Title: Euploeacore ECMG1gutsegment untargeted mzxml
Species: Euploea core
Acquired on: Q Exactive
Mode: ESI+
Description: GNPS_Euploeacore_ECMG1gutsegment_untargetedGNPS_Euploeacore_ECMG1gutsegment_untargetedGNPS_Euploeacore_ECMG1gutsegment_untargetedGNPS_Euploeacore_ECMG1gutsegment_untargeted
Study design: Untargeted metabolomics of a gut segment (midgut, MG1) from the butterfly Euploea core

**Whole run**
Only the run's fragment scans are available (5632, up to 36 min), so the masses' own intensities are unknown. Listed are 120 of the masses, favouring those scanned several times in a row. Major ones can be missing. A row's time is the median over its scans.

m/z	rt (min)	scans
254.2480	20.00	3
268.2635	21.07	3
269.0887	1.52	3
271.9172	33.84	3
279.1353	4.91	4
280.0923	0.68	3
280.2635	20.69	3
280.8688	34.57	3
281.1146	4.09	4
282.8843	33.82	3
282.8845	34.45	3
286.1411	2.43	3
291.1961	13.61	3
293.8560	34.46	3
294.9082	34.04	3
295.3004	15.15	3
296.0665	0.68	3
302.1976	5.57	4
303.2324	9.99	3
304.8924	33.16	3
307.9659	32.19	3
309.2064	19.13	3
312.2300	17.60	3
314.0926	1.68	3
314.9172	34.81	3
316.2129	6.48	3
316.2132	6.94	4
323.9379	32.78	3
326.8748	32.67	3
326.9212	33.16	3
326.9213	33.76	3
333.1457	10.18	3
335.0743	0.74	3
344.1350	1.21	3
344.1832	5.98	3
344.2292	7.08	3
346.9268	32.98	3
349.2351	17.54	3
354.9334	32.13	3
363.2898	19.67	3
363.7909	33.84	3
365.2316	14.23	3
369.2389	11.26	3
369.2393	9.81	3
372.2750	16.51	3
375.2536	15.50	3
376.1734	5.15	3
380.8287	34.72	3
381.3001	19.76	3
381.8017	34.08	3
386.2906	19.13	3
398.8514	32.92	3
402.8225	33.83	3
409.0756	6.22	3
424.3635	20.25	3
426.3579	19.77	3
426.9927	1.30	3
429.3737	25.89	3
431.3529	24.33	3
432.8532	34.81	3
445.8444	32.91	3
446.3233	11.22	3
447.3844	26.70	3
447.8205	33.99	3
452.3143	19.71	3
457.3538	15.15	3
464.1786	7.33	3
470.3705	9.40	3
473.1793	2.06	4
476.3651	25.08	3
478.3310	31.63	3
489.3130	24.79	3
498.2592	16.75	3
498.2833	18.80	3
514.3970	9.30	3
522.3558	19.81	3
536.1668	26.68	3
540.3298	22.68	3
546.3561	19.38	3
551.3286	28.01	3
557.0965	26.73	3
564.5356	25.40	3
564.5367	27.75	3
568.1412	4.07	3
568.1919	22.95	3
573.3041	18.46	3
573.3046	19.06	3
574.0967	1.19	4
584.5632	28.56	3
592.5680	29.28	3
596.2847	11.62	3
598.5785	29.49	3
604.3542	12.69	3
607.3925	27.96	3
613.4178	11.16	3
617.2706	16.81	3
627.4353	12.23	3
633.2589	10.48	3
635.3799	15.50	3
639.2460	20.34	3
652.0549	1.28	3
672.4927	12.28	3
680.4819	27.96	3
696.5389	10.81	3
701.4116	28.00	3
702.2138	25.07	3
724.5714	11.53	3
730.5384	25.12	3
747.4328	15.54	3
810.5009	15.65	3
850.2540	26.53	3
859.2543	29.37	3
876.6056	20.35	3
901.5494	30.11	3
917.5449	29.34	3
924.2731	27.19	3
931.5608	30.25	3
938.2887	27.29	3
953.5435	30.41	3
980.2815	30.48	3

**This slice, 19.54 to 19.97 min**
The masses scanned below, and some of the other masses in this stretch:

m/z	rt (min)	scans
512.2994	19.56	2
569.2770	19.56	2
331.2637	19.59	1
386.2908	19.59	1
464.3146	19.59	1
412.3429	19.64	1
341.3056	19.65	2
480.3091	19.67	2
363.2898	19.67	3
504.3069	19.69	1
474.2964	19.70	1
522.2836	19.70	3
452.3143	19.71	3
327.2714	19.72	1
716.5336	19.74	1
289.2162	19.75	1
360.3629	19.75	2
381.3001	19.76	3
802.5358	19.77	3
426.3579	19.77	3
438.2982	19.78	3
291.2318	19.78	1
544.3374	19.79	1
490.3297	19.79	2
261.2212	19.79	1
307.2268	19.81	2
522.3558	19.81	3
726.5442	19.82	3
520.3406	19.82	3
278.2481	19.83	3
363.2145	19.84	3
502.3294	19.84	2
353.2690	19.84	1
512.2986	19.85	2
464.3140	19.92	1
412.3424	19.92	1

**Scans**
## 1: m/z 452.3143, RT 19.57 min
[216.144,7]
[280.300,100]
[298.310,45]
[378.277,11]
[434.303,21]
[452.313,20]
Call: Tentatively the lipid LPE O-17:1 (C22H46NO6P, [M+H]+). (p = 0.64).
Fragment ions: m/z 280.300 C19H38N+ | m/z 298.310 C19H40NO+ | m/z 378.277 C19H41NO4P+ (loss of C3H6O2) | m/z 434.303 C22H45NO5P+ (loss of H2O) | m/z 452.313 precursor

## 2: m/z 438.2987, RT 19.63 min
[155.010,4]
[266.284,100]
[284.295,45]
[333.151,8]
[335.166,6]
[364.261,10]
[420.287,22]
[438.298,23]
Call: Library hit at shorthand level: LPE O-16:1 | C21H44NO6P | [M+H]+. Class: ether lysophosphatidylethanolamine.
Fragment ions: m/z 155.010 C3H8O5P+ | m/z 266.284 C18H36N+ | m/z 284.295 C18H38NO+ | m/z 364.261 C18H39NO4P+ (loss of C3H6O2) | m/z 420.287 C21H43NO5P+ (loss of H2O) | m/z 438.298 precursor

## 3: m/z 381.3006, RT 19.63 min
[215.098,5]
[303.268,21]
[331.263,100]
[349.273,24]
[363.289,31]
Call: Composition C23H41O4+; not identified further. (p = 0.99).
Fragment ions: m/z 303.268 C21H35O+ (loss of C2H6O3) | m/z 331.263 C22H35O2+ | m/z 349.273 C22H37O3+ (loss of CH4O) | m/z 363.289 C23H39O3+ (loss of H2O)

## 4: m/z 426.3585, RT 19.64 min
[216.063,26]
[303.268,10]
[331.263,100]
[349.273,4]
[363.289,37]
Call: C25H48NO4+; most likely C25H44O4 as [M+NH4]+. No structure assigned. (p = 0.94). Class: Fatty Acyls.
Fragment ions: m/z 331.263 C22H35O2+ | m/z 349.273 C22H37O3+ | m/z 363.289 C23H39O3+

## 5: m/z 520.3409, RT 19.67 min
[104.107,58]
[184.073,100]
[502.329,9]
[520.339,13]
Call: lysophosphatidylcholine; LPC 18:2; C26H50NO7P; [M+H]+.
Fragment ions: m/z 104.107 C5H14NO+ | m/z 184.073 C5H15NO4P+ | m/z 502.329 C26H49NO6P+ (loss of H2O) | m/z 520.339 precursor

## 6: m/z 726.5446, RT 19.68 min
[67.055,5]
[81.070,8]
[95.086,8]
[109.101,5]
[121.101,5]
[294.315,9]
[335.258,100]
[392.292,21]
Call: Composition C41H77NO7P+; not identified further. (p = 0.98). Class: Glycerophospholipids.
Fragment ions: m/z 67.055 C5H7+ | m/z 81.070 C6H9+ | m/z 95.086 C7H11+ | m/z 109.101 C8H13+ | m/z 121.101 C9H13+ | m/z 294.315 C20H40N+ | m/z 335.258 C21H35O3+ | m/z 392.292 C20H43NO4P+

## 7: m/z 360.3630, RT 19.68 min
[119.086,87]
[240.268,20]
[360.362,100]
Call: Tentatively (4-ethylphenyl)methyl-dimethyl-tetradecylazanium, CCCCCCCCCCCCCC[N+](C)(C)Cc1ccc(CC)cc1 or a related isomer (C25H46N, [M]+). (p = 0.62). Class: Benzene and substituted derivatives.
Fragment ions: m/z 119.086 C9H11+ | m/z 240.268 C16H34N+ | m/z 360.362 precursor

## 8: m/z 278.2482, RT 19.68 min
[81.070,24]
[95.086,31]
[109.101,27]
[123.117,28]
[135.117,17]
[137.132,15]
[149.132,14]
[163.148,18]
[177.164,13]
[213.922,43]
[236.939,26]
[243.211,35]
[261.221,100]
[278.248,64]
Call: Composition C18H32NO+; not identified further. (p = 0.92).
Fragment ions: m/z 81.070 C6H9+ | m/z 95.086 C7H11+ | m/z 109.101 C8H13+ | m/z 123.117 C9H15+ | m/z 135.117 C10H15+ | m/z 137.132 C10H17+ | m/z 149.132 C11H17+ | m/z 163.148 C12H19+ | m/z 177.164 C13H21+ | m/z 243.211 C18H27+ (loss of H2O + NH3) | m/z 261.221 C18H29O+ (loss of NH3) | m/z 278.248 precursor

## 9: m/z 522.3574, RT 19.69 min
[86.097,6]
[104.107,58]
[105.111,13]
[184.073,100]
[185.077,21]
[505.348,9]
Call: Lipid: LPC 18:1 (C26H52NO7P, [M+H]+).
Fragment ions: m/z 86.097 C5H12N+ | m/z 104.107 C5H14NO+ | m/z 184.073 C5H15NO4P+

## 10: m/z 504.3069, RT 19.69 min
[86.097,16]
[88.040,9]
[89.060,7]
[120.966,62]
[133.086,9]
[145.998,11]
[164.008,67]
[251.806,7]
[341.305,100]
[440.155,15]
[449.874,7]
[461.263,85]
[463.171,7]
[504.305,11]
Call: Composition C23H48NNaO7P+; not identified further. (p = 1.00). Class: Glycerophospholipids. May be an in-source fragment.
Fragment ions: m/z 86.097 C5H12N+ | m/z 88.040 C3H6NO2+ | m/z 89.060 C4H9O2+ | m/z 133.086 C6H13O3+ | m/z 145.998 C2H6NNaO3P+ | m/z 164.008 C2H8NNaO4P+ | m/z 341.305 C21H41O3+ | m/z 461.263 C21H43NaO7P+ (loss of C2H5N) | m/z 504.305 precursor

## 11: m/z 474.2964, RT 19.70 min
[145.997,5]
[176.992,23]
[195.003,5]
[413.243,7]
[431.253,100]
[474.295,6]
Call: Comes out with scan 1, and together they fit one molecule, C22H46NO6P, as [M+H]+ there and [M+Na]+ here. Tentatively the lipid LPE O-17:1 (C22H46NO6P, [M+Na]+). (p = 0.86).
Fragment ions: m/z 145.997 C2H6NNaO3P+ | m/z 176.992 C3H7NaO5P+ | m/z 195.003 C3H9NaO6P+ | m/z 413.243 C20H39NaO5P+ (loss of C2H7NO) | m/z 431.253 C20H41NaO6P+ (loss of C2H5N) | m/z 474.295 precursor

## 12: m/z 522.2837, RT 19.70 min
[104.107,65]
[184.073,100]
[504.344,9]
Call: Ranked ion formulas (unconfirmed): C24H45NO9P+ 0.75; C29H41NNaO6+ 0.09. The first would be C24H44NO9P as [M+H]+. If C24H45NO9P+: assigned ions: 184.073 C5H15NO4P+, 104.107 C5H14NO+. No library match.

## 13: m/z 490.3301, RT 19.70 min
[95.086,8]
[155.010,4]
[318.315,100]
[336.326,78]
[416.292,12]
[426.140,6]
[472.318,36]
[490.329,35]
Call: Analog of LPE O-18:2; mass difference +26.0157, +C2H2. 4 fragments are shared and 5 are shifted. Ion C25H49NO6P+, neutral C25H48NO6P. The scaffold is a hypothesis.
Fragment ions: m/z 95.086 C7H11+ | m/z 155.010 C3H8O5P+ | m/z 336.326 C22H42NO+ | m/z 416.292 C22H43NO4P+ (loss of C3H6O2) | m/z 472.318 C25H47NO5P+ (loss of H2O) | m/z 490.329 precursor

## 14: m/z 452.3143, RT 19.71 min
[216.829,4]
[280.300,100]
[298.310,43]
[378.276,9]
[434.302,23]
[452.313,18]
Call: Tentatively the lipid LPE O-17:1 (C22H46NO6P, [M+H]+). (p = 0.64).
Fragment ions: m/z 280.300 C19H38N+ | m/z 298.310 C19H40NO+ | m/z 378.276 C19H41NO4P+ (loss of C3H6O2) | m/z 434.302 C22H45NO5P+ (loss of H2O) | m/z 452.313 precursor

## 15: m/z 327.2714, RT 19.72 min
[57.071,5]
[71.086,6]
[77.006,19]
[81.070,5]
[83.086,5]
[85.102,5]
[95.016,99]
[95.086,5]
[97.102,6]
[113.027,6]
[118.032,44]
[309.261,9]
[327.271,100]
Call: By mass alone: 97.102 C7H13+, 95.086 C7H11+, 83.086 C6H11+, 71.086 C5H11+. No formula scored well. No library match.

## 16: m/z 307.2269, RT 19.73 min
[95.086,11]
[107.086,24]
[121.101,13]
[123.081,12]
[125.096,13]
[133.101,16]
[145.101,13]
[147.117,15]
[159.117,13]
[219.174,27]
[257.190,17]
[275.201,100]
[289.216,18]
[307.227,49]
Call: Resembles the [M+H-2H2O]+ spectrum of FA 18:2;O3 (m/z 293.2111); the precursor differs by +CH2. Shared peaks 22, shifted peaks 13. Ion formula C19H31O3+. Suggests one more CH2 (methylated form or homolog). The scaffold is a hypothesis.
Fragment ions: m/z 95.086 C7H11+ | m/z 107.086 C8H11+ | m/z 121.101 C9H13+ | m/z 123.081 C8H11O+ | m/z 125.096 C8H13O+ | m/z 133.101 C10H13+ | m/z 145.101 C11H13+ | m/z 147.117 C11H15+ | m/z 159.117 C12H15+ | m/z 257.190 C18H25O+ | m/z 275.201 C18H27O2+ (loss of CH4O) | m/z 289.216 C19H29O2+ (loss of H2O) | m/z 307.227 precursor

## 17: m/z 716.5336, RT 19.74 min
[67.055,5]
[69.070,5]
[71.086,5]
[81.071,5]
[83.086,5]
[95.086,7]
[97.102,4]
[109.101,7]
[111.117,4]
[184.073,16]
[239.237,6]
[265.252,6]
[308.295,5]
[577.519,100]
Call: By mass alone: 109.101 C8H13+, 95.086 C7H11+. Ranked ion formulas (unconfirmed): C39H74NO10+ 0.34. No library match.

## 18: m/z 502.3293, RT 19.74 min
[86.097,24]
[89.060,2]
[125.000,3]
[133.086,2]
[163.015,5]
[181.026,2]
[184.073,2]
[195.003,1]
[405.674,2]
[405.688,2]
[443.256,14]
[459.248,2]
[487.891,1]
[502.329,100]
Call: Best ion formula, uncertain: C26H49NO6P+. (p = 0.82). Class: Glycerophospholipids.
Fragment ions: m/z 86.097 C5H12N+ | m/z 125.000 C2H6O4P+ | m/z 163.015 C5H8O4P+ | m/z 181.026 C5H10O5P+ | m/z 184.073 C5H15NO4P+ | m/z 443.256 C23H40O6P+ (loss of C3H9N) | m/z 502.329 precursor

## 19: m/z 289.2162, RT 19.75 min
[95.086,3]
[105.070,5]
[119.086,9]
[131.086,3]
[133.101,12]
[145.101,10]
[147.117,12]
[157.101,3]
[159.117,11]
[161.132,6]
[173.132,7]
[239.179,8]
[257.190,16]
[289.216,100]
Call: Composition C19H29O2+; not identified further. (p = 1.00).
Fragment ions: m/z 95.086 C7H11+ | m/z 105.070 C8H9+ | m/z 119.086 C9H11+ | m/z 131.086 C10H11+ | m/z 133.101 C10H13+ | m/z 145.101 C11H13+ | m/z 147.117 C11H15+ | m/z 157.101 C12H13+ | m/z 159.117 C12H15+ | m/z 161.132 C12H17+ | m/z 173.132 C13H17+ | m/z 239.179 C18H23+ | m/z 257.190 C18H25O+ (loss of CH4O) | m/z 289.216 precursor

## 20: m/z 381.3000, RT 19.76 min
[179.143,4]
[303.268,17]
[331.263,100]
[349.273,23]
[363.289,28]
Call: Composition C23H41O4+; not identified further. (p = 0.99).
Fragment ions: m/z 179.143 C12H19O+ | m/z 303.268 C21H35O+ (loss of C2H6O3) | m/z 331.263 C22H35O2+ | m/z 349.273 C22H37O3+ (loss of CH4O) | m/z 363.289 C23H39O3+ (loss of H2O)

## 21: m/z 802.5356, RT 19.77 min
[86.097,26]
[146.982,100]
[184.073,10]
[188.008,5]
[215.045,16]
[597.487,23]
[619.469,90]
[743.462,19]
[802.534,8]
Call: C44H78NNaO8P+; most likely C44H78NO8P as [M+Na]+. No structure assigned. (p = 0.95). Class: Glycerophospholipids.
Fragment ions: m/z 86.097 C5H12N+ | m/z 146.982 C2H5NaO4P+ | m/z 188.008 C4H8NNaO4P+ | m/z 215.045 C7H13NaO4P+ | m/z 743.462 C41H69NaO8P+ (loss of C3H9N) | m/z 802.534 precursor

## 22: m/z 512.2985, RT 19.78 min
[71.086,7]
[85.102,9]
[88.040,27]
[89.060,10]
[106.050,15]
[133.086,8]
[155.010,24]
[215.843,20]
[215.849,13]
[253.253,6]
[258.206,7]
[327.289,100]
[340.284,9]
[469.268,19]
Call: Tentatively the lipid LPS 17:0 (C23H46NO9P, [M+H]+). (p = 0.54).
Fragment ions: m/z 71.086 C5H11+ | m/z 85.102 C6H13+ | m/z 88.040 C3H6NO2+ | m/z 89.060 C4H9O2+ | m/z 106.050 C3H8NO3+ | m/z 133.086 C6H13O3+ | m/z 155.010 C3H8O5P+ | m/z 253.253 C17H33O+ | m/z 258.206 C14H28NO3+ | m/z 327.289 C20H39O3+ | m/z 340.284 C20H38NO3+

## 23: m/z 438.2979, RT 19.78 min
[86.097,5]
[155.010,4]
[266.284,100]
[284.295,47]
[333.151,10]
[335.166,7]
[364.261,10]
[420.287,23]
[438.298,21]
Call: C21H44NO6P, [M+H]+: LPE O-16:1 or an isomer (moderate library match). (ether lysophosphatidylethanolamine).
Fragment ions: m/z 155.010 C3H8O5P+ | m/z 266.284 C18H36N+ | m/z 284.295 C18H38NO+ | m/z 364.261 C18H39NO4P+ (loss of C3H6O2) | m/z 420.287 C21H43NO5P+ (loss of H2O) | m/z 438.298 precursor

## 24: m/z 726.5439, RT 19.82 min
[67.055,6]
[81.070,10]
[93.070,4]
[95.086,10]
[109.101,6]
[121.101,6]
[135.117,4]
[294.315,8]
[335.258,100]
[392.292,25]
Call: Composition C41H77NO7P+; not identified further. (p = 0.98). Class: Glycerophospholipids.
Fragment ions: m/z 67.055 C5H7+ | m/z 81.070 C6H9+ | m/z 93.070 C7H9+ | m/z 95.086 C7H11+ | m/z 109.101 C8H13+ | m/z 121.101 C9H13+ | m/z 135.117 C10H15+ | m/z 294.315 C20H40N+ | m/z 335.258 C21H35O3+ | m/z 392.292 C20H43NO4P+

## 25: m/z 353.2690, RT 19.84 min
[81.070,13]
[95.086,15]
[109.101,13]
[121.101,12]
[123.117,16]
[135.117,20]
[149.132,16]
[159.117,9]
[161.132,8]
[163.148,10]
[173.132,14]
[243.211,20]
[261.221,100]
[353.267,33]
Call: Tentatively the lipid MG 18:3 (C21H36O4, [M+H]+). (p = 0.52).
Fragment ions: m/z 81.070 C6H9+ | m/z 95.086 C7H11+ | m/z 109.101 C8H13+ | m/z 121.101 C9H13+ | m/z 123.117 C9H15+ | m/z 135.117 C10H15+ | m/z 149.132 C11H17+ | m/z 159.117 C12H15+ | m/z 161.132 C12H17+ | m/z 163.148 C12H19+ | m/z 173.132 C13H17+ | m/z 243.211 C18H27+ | m/z 261.221 C18H29O+ (loss of C3H8O3) | m/z 353.267 precursor

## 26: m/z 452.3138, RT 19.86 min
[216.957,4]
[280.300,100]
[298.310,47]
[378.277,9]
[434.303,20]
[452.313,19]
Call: Tentatively the lipid LPE O-17:1 (C22H46NO6P, [M+H]+). (p = 0.63).
Fragment ions: m/z 280.300 C19H38N+ | m/z 298.310 C19H40NO+ | m/z 378.277 C19H41NO4P+ (loss of C3H6O2) | m/z 434.303 C22H45NO5P+ (loss of H2O) | m/z 452.313 precursor

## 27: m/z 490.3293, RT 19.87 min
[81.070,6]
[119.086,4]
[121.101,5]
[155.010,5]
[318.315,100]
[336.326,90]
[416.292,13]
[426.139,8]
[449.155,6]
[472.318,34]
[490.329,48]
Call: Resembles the [M+H]+ spectrum of LPE O-18:2 (m/z 464.3136); the precursor differs by +C2H2. 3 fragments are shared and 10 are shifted. So [M+H]+ of C25H48NO6P. The formula is firmer than the structure.
Fragment ions: m/z 81.070 C6H9+ | m/z 119.086 C9H11+ | m/z 121.101 C9H13+ | m/z 155.010 C3H8O5P+ | m/z 318.315 C22H40N+ | m/z 336.326 C22H42NO+ | m/z 416.292 C22H43NO4P+ (loss of C3H6O2) | m/z 472.318 C25H47NO5P+ (loss of H2O) | m/z 490.329 precursor

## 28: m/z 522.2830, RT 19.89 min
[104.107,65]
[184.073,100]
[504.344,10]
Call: Ranked ion formulas (unconfirmed): C24H45NO9P+ 0.73; C29H41NNaO6+ 0.09. The first would be C24H44NO9P as [M+H]+. If C24H45NO9P+: assigned ions: 184.073 C5H15NO4P+, 104.107 C5H14NO+. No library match.

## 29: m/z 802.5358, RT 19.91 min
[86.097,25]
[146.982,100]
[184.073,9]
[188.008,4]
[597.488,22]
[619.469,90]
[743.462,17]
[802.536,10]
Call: C44H78NNaO8P+; most likely C44H78NO8P as [M+Na]+. No structure assigned. (p = 0.96). Class: Glycerophospholipids.
Fragment ions: m/z 86.097 C5H12N+ | m/z 146.982 C2H5NaO4P+ | m/z 188.008 C4H8NNaO4P+ | m/z 743.462 C41H69NaO8P+ (loss of C3H9N) | m/z 802.536 precursor

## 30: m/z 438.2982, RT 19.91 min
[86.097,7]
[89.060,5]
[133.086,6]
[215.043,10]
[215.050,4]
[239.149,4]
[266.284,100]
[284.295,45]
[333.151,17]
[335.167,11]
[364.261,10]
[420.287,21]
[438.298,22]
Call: Tentative: LPE O-16:1 (C21H44NO6P, [M+H]+). Double-bond position and branching are not determined. (ether lysophosphatidylethanolamine).
Fragment ions: m/z 266.284 C18H36N+ | m/z 284.295 C18H38NO+ | m/z 364.261 C18H39NO4P+ (loss of C3H6O2) | m/z 420.287 C21H43NO5P+ (loss of H2O) | m/z 438.298 precursor

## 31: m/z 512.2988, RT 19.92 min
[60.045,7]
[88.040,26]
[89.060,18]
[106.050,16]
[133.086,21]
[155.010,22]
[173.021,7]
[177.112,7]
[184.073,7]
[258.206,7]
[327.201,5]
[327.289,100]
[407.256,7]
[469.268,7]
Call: Tentatively the lipid LPS 17:0 (C23H46NO9P, [M+H]+). (p = 0.55).
Fragment ions: m/z 60.045 C2H6NO+ | m/z 88.040 C3H6NO2+ | m/z 89.060 C4H9O2+ | m/z 106.050 C3H8NO3+ | m/z 133.086 C6H13O3+ | m/z 155.010 C3H8O5P+ | m/z 173.021 C3H10O6P+ | m/z 177.112 C8H17O4+ | m/z 184.073 C5H15NO4P+ | m/z 258.206 C14H28NO3+ | m/z 327.289 C20H39O3+ | m/z 407.256 C20H40O6P+

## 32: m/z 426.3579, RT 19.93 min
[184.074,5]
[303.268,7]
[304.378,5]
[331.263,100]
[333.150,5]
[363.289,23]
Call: Ranked ion formulas (unconfirmed): C25H48NO4+ 0.51. The first would be C25H47NO4 as [M+H]+. If C25H48NO4+: fragments: 363.289 C23H39O3+, 331.263 C22H35O2+. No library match.

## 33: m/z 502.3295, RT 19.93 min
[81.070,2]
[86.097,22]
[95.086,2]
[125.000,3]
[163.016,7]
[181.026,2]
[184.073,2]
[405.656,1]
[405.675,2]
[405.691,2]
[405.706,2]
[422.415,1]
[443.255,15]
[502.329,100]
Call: Best ion formula, uncertain: C26H49NO6P+. (p = 0.82). Class: Glycerophospholipids.
Fragment ions: m/z 81.070 C6H9+ | m/z 86.097 C5H12N+ | m/z 95.086 C7H11+ | m/z 125.000 C2H6O4P+ | m/z 163.016 C5H8O4P+ | m/z 181.026 C5H10O5P+ | m/z 184.073 C5H15NO4P+ | m/z 443.255 C23H40O6P+ (loss of C3H9N) | m/z 502.329 precursor

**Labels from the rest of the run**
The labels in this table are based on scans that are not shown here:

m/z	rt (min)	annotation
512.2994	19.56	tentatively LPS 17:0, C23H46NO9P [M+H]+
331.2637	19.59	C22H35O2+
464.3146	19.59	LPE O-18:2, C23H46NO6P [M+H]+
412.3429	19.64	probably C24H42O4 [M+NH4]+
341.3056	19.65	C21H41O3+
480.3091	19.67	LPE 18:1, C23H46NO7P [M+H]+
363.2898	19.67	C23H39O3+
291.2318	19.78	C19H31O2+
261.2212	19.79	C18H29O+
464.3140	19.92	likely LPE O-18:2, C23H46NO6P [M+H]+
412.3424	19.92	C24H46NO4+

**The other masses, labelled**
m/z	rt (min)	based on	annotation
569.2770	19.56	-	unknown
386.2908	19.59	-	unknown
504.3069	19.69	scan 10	C23H48NNaO7P+
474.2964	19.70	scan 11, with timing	probably [M+Na]+ of the molecule that gives 452.3143 (tentatively LPE O-17:1)
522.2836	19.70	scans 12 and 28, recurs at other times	unknown (perhaps background, or a peak's tail)
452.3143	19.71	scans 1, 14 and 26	tentatively LPE O-17:1, C22H46NO6P [M+H]+
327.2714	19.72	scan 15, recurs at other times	unknown (perhaps background, or a peak's tail)
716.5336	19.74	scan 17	unknown
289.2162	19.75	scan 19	C19H29O2+
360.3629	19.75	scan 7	tentatively (4-ethylphenyl)methyl-dimethyl-tetradecylazanium or an isomer, C25H46N [M]+, usually a lab contaminant
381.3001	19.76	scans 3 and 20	C23H41O4+
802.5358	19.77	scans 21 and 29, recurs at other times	probably C44H78NO8P [M+Na]+ (perhaps background, or a peak's tail)
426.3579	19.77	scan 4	probably C25H44O4 [M+NH4]+
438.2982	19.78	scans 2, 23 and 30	putatively LPE O-16:1, C21H44NO6P [M+H]+
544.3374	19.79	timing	probably [M+Na]+ of the molecule that gives 522.3558 (LPC 18:1)
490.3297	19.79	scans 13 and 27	probably C25H48NO6P [M+H]+
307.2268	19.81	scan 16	C19H31O3+
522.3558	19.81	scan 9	LPC 18:1, C26H52NO7P [M+H]+
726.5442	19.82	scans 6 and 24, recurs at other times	C41H77NO7P+ (perhaps background, or a peak's tail)
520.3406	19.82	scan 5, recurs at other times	LPC 18:2, C26H50NO7P [M+H]+ (perhaps background, or a peak's tail)
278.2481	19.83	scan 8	C18H32NO+
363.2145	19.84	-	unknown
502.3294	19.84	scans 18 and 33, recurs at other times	tentatively C26H49NO6P+ (perhaps background, or a peak's tail)
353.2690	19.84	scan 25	tentatively MG 18:3, C21H36O4 [M+H]+
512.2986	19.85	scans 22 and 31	tentatively LPS 17:0, C23H46NO9P [M+H]+

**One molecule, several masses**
- At 19.71 min, 2 masses probably come from one molecule, tentatively LPE O-17:1 (C22H46NO6P): 452.3143 [M+H]+ and 474.2964 [M+Na]+.
- At 19.81 min, 2 masses probably come from one molecule, LPC 18:1 (C26H52NO7P): 522.3558 [M+H]+ and 544.3374 [M+Na]+.